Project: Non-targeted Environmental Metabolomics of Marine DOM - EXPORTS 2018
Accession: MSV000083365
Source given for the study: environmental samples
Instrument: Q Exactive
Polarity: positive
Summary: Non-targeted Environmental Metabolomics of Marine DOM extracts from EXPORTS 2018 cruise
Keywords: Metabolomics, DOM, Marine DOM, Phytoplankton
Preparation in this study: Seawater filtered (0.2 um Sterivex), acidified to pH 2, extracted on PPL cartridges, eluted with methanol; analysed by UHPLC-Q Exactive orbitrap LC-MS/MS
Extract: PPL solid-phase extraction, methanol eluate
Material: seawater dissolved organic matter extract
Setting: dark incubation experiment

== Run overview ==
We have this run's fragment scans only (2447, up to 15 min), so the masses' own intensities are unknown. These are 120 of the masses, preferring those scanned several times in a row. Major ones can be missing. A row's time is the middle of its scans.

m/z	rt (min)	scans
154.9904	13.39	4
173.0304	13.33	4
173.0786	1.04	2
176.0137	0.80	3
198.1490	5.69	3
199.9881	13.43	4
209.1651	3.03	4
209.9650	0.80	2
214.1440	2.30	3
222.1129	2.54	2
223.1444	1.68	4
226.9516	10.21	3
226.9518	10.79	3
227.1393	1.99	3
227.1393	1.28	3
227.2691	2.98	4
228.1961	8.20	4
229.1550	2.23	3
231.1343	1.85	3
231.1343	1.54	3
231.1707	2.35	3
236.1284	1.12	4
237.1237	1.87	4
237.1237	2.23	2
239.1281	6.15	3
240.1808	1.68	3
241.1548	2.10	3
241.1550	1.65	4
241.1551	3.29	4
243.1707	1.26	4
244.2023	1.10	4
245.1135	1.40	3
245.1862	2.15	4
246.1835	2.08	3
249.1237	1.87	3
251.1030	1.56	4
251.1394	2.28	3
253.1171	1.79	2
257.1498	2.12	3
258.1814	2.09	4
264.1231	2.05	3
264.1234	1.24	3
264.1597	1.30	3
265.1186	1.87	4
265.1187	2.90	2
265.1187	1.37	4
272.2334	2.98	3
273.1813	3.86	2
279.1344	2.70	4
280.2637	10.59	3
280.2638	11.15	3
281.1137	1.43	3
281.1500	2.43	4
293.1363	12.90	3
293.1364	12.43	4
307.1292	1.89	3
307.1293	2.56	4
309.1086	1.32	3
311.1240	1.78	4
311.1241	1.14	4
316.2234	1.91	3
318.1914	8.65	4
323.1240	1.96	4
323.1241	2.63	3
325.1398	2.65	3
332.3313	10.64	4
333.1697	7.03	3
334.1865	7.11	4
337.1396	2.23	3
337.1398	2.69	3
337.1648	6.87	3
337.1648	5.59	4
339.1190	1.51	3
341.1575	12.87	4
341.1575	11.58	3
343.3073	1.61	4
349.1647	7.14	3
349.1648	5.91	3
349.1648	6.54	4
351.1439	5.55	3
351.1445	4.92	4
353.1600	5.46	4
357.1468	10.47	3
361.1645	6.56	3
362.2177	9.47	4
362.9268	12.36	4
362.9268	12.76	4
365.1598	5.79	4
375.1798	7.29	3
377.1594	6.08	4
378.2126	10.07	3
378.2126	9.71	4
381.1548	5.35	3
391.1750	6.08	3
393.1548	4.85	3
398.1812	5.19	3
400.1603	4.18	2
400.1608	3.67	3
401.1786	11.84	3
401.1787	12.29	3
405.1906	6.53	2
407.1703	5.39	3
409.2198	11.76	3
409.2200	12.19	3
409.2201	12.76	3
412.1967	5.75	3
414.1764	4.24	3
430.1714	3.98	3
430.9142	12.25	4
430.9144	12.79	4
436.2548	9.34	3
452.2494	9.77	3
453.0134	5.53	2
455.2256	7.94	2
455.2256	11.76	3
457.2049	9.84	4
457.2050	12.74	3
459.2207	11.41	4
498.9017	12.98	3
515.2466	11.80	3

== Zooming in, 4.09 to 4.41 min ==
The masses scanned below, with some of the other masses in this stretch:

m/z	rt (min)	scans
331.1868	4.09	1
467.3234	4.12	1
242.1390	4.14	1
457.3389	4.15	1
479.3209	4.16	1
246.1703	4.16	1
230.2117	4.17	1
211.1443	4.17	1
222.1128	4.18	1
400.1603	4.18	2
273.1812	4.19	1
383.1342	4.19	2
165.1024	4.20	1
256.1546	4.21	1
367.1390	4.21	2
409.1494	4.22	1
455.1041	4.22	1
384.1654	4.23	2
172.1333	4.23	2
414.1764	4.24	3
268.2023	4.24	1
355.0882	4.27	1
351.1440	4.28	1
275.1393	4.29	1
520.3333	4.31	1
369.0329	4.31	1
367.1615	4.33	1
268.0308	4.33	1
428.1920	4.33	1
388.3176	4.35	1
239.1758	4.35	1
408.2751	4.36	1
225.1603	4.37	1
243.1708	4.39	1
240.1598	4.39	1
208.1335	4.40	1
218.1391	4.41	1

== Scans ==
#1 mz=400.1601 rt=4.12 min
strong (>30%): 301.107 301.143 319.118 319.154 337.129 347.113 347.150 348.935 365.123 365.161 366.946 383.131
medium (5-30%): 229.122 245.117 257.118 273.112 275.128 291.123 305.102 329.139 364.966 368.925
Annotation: Likely formula C18H22O9 ([M+NH4]+, ion C18H26NO9+).
Peak assignments: 229.122 C15H17O2+; 245.117 C15H17O3+; 257.118 C16H17O3+; 273.112 C16H17O4+; 275.128 C16H19O4+; 291.123 C16H19O5+; 301.107 C17H17O5+; 305.102 C16H17O6+; 319.118 C17H19O6+; 337.129 C17H21O7+ (CH5NO2 lost); 347.113 C18H19O7+ (2 H2O + NH3 lost); 365.123 C18H21O8+ (H2O + NH3 lost)

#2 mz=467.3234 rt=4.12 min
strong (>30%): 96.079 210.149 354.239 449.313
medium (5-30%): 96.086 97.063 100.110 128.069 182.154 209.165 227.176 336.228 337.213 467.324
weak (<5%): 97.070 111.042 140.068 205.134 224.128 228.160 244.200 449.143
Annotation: Likely formula C24H42N4O5 ([M+H]+, ion C24H43N4O5+). Likely class: Lactams.
Peak assignments: 182.154 C11H20NO+; 209.165 C12H21N2O+; 210.149 C12H20NO2+; 227.176 C12H23N2O2+; 228.160 C12H22NO3+; 336.228 C18H30N3O3+; 337.213 C18H29N2O4+; 354.239 C18H32N3O4+; 449.313 C24H41N4O4+ (H2O lost); 467.324 precursor

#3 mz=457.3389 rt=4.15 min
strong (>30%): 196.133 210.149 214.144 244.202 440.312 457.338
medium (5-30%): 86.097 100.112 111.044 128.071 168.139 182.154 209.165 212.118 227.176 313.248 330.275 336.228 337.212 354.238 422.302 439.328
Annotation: Likely formula C23H44N4O5 ([M+H]+, ion C23H45N4O5+).
Peak assignments: 86.097 C5H12N+; 100.112 C6H14N+; 111.044 C6H7O2+; 128.071 C6H10NO2+; 168.139 C10H18NO+; 182.154 C11H20NO+; 196.133 C11H18NO2+; 209.165 C12H21N2O+; 210.149 C12H20NO2+; 212.118 C13H14N3+; 214.144 C11H20NO3+; 227.176 C12H23N2O2+; 244.202 C12H26N3O2+; 330.275 C17H36N3O3+; 354.238 C18H32N3O4+; 422.302 C23H40N3O4+ (H2O + NH3 lost); 439.328 C23H43N4O4+ (H2O lost); 440.312 C23H42N3O5+ (NH3 lost); 457.338 precursor

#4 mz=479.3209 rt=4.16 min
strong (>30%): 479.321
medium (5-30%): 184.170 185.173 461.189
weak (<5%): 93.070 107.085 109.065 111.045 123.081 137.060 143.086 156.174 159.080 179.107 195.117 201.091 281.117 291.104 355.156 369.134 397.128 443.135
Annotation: Elutes with scan 3, and together they fit one molecule, C23H44N4O5, as [M+H]+ there and [M+Na]+ here. So this ion is probably C23H44N4NaO5+.
Peak assignments: 93.070 C7H9+; 107.085 C8H11+; 109.065 C7H9O+; 111.045 C6H7O2+; 137.060 C8H9O2+; 143.086 C11H11+; 156.174 C10H22N+; 159.080 C11H11O+; 179.107 C11H15O2+; 184.170 C11H22NO+; 195.117 C15H15+; 201.091 C13H13O2+; 479.321 precursor

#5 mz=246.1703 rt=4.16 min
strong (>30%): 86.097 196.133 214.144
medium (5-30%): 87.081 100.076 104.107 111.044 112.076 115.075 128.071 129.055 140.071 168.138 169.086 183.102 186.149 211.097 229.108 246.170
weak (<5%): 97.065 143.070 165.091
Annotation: Composition C12H24NO4+; not identified further.
Peak assignments: 86.097 C5H12N+; 87.081 C5H11O+; 100.076 C5H10NO+; 104.107 C5H14NO+; 111.044 C6H7O2+; 112.076 C6H10NO+; 115.075 C6H11O2+; 128.071 C6H10NO2+; 129.055 C6H9O3+; 168.138 C10H18NO+ (C2H6O3 lost); 169.086 C9H13O3+; 183.102 C10H15O3+; 186.149 C10H20NO2+ (C2H4O2 lost); 196.133 C11H18NO2+; 214.144 C11H20NO3+ (CH4O lost); 246.170 precursor

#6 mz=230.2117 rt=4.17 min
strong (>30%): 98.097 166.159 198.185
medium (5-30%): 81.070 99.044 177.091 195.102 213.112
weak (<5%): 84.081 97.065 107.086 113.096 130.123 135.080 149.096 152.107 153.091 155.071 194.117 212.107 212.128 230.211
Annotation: Composition C13H28NO2+; not identified further.
Peak assignments: 81.070 C6H9+; 97.065 C6H9O+; 98.097 C6H12N+; 99.044 C5H7O2+; 166.159 C11H20N+; 198.185 C12H24NO+ (CH4O lost); 230.211 precursor

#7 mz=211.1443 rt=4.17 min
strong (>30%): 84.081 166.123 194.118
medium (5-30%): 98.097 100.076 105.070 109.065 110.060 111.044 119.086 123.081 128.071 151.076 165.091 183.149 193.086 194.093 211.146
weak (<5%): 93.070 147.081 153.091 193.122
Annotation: Likely formula C11H18N2O2 ([M+H]+, ion C11H19N2O2+).
Peak assignments: 84.081 C5H10N+; 93.070 C7H9+; 98.097 C6H12N+; 100.076 C5H10NO+; 105.070 C8H9+; 109.065 C7H9O+; 110.060 C6H8NO+; 111.044 C6H7O2+; 119.086 C9H11+ (C2H8N2O2 lost); 128.071 C6H10NO2+ (C5H9N lost); 147.081 C10H11O+; 151.076 C9H11O2+ (C2H8N2 lost); 153.091 C9H13O2+ (C2H6N2 lost); 165.091 C10H13O2+ (CH6N2 lost); 166.123 C10H16NO+ (CH3NO lost); 183.149 C10H19N2O+ (CO lost); 194.118 C11H16NO2+ (NH3 lost); 211.146 precursor

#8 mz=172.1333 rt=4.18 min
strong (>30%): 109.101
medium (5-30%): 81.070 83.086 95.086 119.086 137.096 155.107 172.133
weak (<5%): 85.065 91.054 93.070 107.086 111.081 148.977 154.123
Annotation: Likely formula C9H14O2 ([M+NH4]+, ion C9H18NO2+).
Peak assignments: 81.070 C6H9+ (C3H9NO2 lost); 83.086 C6H11+ (C3H7NO2 lost); 95.086 C7H11+ (C2H7NO2 lost); 109.101 C8H13+ (CH5NO2 lost); 119.086 C9H11+ (2 H2O + NH3 lost); 137.096 C9H13O+ (H2O + NH3 lost); 155.107 C9H15O2+ (NH3 lost); 172.133 precursor

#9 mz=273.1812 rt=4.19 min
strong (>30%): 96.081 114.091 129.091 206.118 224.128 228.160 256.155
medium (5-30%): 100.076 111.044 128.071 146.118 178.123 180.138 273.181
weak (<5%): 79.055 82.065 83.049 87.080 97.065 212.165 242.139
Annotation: Likely formula C13H24N2O4 ([M+H]+, ion C13H25N2O4+). Likely class: Fatty Acyls.
Chance of each structure for C13H24N2O4 [M+H]+: COC(=O)CCCCCNC(=O)CCCCC(N)=O (in silico), p=19%; not listed, p=81%
Peak assignments: 96.081 C6H10N+; 100.076 C5H10NO+; 111.044 C6H7O2+; 114.091 C6H12NO+; 128.071 C6H10NO2+; 129.091 C7H13O2+; 146.118 C7H16NO2+; 178.123 C11H16NO+; 180.138 C11H18NO+ (C2H7NO3 lost); 206.118 C12H16NO2+; 224.128 C12H18NO3+; 228.160 C12H22NO3+ (CH3NO lost); 256.155 C13H22NO4+ (NH3 lost); 273.181 precursor

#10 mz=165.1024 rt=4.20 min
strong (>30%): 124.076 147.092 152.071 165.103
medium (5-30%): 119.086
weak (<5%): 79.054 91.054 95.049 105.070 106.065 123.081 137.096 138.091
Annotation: Composition C9H13N2O+; not identified further. Likely class: Pyridines and derivatives.
Peak assignments: 124.076 C7H10NO+ (C2H3N lost); 147.092 C9H11N2+ (H2O lost); 165.103 precursor

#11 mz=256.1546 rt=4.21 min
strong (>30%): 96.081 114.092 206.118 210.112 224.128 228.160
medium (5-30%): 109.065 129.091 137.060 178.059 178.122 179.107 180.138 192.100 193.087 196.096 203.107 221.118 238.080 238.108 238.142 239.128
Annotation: Appears at about the same time as scan 9, and together they fit one molecule, C13H24N2O4, as [M+H]+ there and [M+H-NH3]+ here. So this ion is probably C13H22NO4+.
Peak assignments: 96.081 C6H10N+; 109.065 C7H9O+; 114.092 C6H12NO+; 129.091 C7H13O2+; 137.060 C8H9O2+; 178.122 C11H16NO+ (C2H6O3 lost); 179.107 C11H15O2+ (C2H7NO2 lost); 180.138 C11H18NO+ (C2H4O3 lost); 193.087 C11H13O3+; 196.096 C10H14NO3+ (C3H8O lost); 203.107 C13H15O2+ (2 H2O + NH3 lost); 206.118 C12H16NO2+; 210.112 C11H16NO3+ (C2H6O lost); 221.118 C13H17O3+ (H2O + NH3 lost); 224.128 C12H18NO3+ (CH4O lost); 228.160 C12H22NO3+ (CO lost); 239.128 C13H19O4+ (NH3 lost)

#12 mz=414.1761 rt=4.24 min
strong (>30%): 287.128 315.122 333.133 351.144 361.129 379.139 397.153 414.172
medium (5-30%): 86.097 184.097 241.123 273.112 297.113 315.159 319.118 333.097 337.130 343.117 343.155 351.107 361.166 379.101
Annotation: Composition C19H28NO9+; not identified further.
Peak assignments: 184.097 C9H14NO3+; 241.123 C16H17O2+; 273.112 C16H17O4+; 287.128 C17H19O4+; 297.113 C18H17O4+; 315.122 C18H19O5+; 319.118 C17H19O6+; 333.097 C17H17O7+; 333.133 C18H21O6+; 343.117 C19H19O6+; 351.107 C17H19O8+; 351.144 C18H23O7+ (CH5NO2 lost); 361.129 C19H21O7+ (2 H2O + NH3 lost); 379.139 C19H23O8+ (H2O + NH3 lost); 414.172 precursor

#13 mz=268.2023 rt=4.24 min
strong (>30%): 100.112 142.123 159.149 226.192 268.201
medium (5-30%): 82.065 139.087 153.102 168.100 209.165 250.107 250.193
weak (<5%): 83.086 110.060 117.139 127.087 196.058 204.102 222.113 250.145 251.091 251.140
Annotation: Likely formula C14H25N3O2 ([M+H]+, ion C14H26N3O2+).
Peak assignments: 82.065 C5H8N+; 83.086 C6H11+; 100.112 C6H14N+; 139.087 C7H11N2O+; 142.123 C8H16NO+; 153.102 C8H13N2O+; 159.149 C8H19N2O+; 209.165 C12H21N2O+ (C2H5NO lost); 226.192 C12H24N3O+ (C2H2O lost); 268.201 precursor

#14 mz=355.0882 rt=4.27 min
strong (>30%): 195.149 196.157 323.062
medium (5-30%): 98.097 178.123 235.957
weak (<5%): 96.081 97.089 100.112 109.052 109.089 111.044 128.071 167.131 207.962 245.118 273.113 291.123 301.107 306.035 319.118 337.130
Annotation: Neutral losses: CH4O to 323.062. Low-mass fragments fit 98.097 C6H12N+. Formula candidates: C16H20ClN2O3S+, score 0.43.

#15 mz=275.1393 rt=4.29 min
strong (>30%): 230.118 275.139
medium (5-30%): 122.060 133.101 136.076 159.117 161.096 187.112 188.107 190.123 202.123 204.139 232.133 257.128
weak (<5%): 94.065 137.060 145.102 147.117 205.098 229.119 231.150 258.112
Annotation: Composition C15H19N2O3+; not identified further.
Peak assignments: 94.065 C6H8N+; 122.060 C7H8NO+; 133.101 C10H13+; 136.076 C8H10NO+; 137.060 C8H9O2+; 145.102 C11H13+; 147.117 C11H15+; 159.117 C12H15+; 161.096 C11H13O+; 187.112 C13H15O+ (C2H4N2O2 lost); 188.107 C12H14NO+ (C3H5NO2 lost); 190.123 C12H16NO+ (C3H3NO2 lost); 202.123 C13H16NO+ (C2H3NO2 lost); 204.139 C13H18NO+ (C2HNO2 lost); 205.098 C11H13N2O2+ (C4H6O lost); 230.118 C14H16NO2+ (CH3NO lost); 231.150 C14H19N2O+ (CO2 lost); 232.133 C14H18NO2+ (HNCO lost); 257.128 C15H17N2O2+ (H2O lost); 258.112 C15H16NO3+ (NH3 lost); 275.139 precursor

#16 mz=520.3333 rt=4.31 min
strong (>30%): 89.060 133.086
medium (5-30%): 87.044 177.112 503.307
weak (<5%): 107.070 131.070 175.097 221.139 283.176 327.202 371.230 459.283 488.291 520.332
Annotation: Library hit: undecaethylene glycol; C22H46O12; [M+NH4]+; OCCOCCOCCOCCOCCOCCOCCOCCOCCOCCOCCO. Regioisomers cannot be ruled out by MS2.
Peak assignments: 87.044 C4H7O2+; 89.060 C4H9O2+; 131.070 C6H11O3+; 133.086 C6H13O3+; 175.097 C8H15O4+; 177.112 C8H17O4+; 221.139 C10H21O5+; 503.307 C22H47O12+ (NH3 lost); 520.332 precursor

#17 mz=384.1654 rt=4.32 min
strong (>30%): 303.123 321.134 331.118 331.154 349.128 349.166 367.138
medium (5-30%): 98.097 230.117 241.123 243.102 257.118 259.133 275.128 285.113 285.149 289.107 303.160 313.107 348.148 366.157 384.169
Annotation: Composition C18H26NO8+; not identified further.
Peak assignments: 230.117 C14H16NO2+; 241.123 C16H17O2+; 243.102 C15H15O3+; 257.118 C16H17O3+; 259.133 C16H19O3+; 275.128 C16H19O4+; 285.113 C17H17O4+; 289.107 C16H17O5+; 303.123 C17H19O5+; 313.107 C18H17O5+; 321.134 C17H21O6+ (CH5NO2 lost); 331.118 C18H19O6+ (2 H2O + NH3 lost); 349.128 C18H21O7+ (H2O + NH3 lost); 367.138 C18H23O8+ (NH3 lost); 384.169 precursor

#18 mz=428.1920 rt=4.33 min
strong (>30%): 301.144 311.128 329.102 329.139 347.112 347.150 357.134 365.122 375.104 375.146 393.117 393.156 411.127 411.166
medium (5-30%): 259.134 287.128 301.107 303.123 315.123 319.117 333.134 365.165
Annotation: Likely formula C20H26O9 ([M+NH4]+, ion C20H30NO9+).
Peak assignments: 259.134 C16H19O3+; 287.128 C17H19O4+; 301.107 C17H17O5+; 301.144 C18H21O4+; 303.123 C17H19O5+; 311.128 C19H19O4+; 315.123 C18H19O5+; 319.117 C17H19O6+; 329.102 C18H17O6+; 329.139 C19H21O5+; 333.134 C18H21O6+; 347.112 C18H19O7+; 347.150 C19H23O6+; 357.134 C20H21O6+; 393.156 C20H25O8+ (H2O + NH3 lost); 411.166 C20H27O9+ (NH3 lost)

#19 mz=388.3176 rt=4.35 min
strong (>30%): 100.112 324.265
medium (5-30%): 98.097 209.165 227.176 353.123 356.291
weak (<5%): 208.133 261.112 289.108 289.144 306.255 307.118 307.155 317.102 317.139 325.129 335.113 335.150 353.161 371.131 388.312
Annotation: Likely formula C20H41N3O4 ([M+H]+, ion C20H42N3O4+).
Peak assignments: 98.097 C6H12N+; 100.112 C6H14N+; 209.165 C12H21N2O+; 227.176 C12H23N2O2+; 324.265 C18H34N3O2+; 356.291 C19H38N3O3+ (CH4O lost)

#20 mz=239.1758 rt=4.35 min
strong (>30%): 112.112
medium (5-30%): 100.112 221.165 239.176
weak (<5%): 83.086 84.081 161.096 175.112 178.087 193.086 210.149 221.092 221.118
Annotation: Likely formula C13H22N2O2 ([M+H]+, ion C13H23N2O2+).
Peak assignments: 100.112 C6H14N+; 112.112 C7H14N+; 221.165 C13H21N2O+ (H2O lost); 239.176 precursor

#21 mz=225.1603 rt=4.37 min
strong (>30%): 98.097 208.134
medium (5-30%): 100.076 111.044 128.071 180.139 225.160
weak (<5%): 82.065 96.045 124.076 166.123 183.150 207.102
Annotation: Composition C12H21N2O2+; not identified further.
Peak assignments: 98.097 C6H12N+; 100.076 C5H10NO+; 111.044 C6H7O2+; 128.071 C6H10NO2+ (C6H11N lost); 180.139 C11H18NO+ (CH3NO lost); 208.134 C12H18NO2+ (NH3 lost); 225.160 precursor

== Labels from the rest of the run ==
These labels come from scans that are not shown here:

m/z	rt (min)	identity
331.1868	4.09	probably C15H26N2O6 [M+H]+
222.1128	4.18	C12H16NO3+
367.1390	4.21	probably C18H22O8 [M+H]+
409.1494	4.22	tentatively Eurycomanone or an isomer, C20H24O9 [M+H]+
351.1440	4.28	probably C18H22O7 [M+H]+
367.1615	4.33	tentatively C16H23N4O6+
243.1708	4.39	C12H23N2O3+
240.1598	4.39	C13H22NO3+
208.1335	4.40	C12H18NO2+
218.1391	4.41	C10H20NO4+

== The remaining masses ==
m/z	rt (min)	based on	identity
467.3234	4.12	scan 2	probably C24H42N4O5 [M+H]+
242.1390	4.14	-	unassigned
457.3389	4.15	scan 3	probably C23H44N4O5 [M+H]+
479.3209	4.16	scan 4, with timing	probably [M+Na]+ of the molecule that gives 457.3389 (C23H44N4O5)
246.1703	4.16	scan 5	C12H24NO4+
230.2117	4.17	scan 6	C13H28NO2+
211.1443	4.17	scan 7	probably C11H18N2O2 [M+H]+
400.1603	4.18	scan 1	probably C18H22O9 [M+NH4]+
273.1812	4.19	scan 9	probably C13H24N2O4 [M+H]+
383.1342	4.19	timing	probably [M+H]+ of the molecule that gives 400.1603 (C18H22O9)
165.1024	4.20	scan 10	C9H13N2O+
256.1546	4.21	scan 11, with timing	probably [M+H-NH3]+ of the molecule that gives 273.1812 (C13H24N2O4)
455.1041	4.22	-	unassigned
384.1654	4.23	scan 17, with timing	probably [M+NH4]+ of the molecule that gives 367.1390 (C18H22O8)
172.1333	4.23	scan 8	probably C9H14O2 [M+NH4]+
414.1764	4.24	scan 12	C19H28NO9+
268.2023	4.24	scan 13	probably C14H25N3O2 [M+H]+
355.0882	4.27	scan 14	unassigned
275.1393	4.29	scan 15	C15H19N2O3+
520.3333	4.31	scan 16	putatively undecaethylene glycol, C22H46O12 [M+NH4]+, usually a lab contaminant
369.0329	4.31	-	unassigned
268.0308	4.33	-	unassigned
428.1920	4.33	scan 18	probably C20H26O9 [M+NH4]+
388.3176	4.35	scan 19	probably C20H41N3O4 [M+H]+
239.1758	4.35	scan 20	probably C13H22N2O2 [M+H]+
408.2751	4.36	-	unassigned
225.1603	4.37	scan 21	C12H21N2O2+

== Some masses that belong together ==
- At 4.15 min, 2 masses probably come from one molecule, C23H44N4O5: 457.3389 [M+H]+ and 479.3209 [M+Na]+.
- At 4.18 min, 2 masses probably come from one molecule, C18H22O9: 400.1603 [M+NH4]+ and 383.1342 [M+H]+.
- At 4.19 min, 2 masses probably come from one molecule, C13H24N2O4: 273.1812 [M+H]+ and 256.1546 [M+H-NH3]+.
- At 4.21 min, 2 masses probably come from one molecule, C18H22O8: 367.1390 [M+H]+ and 384.1654 [M+NH4]+.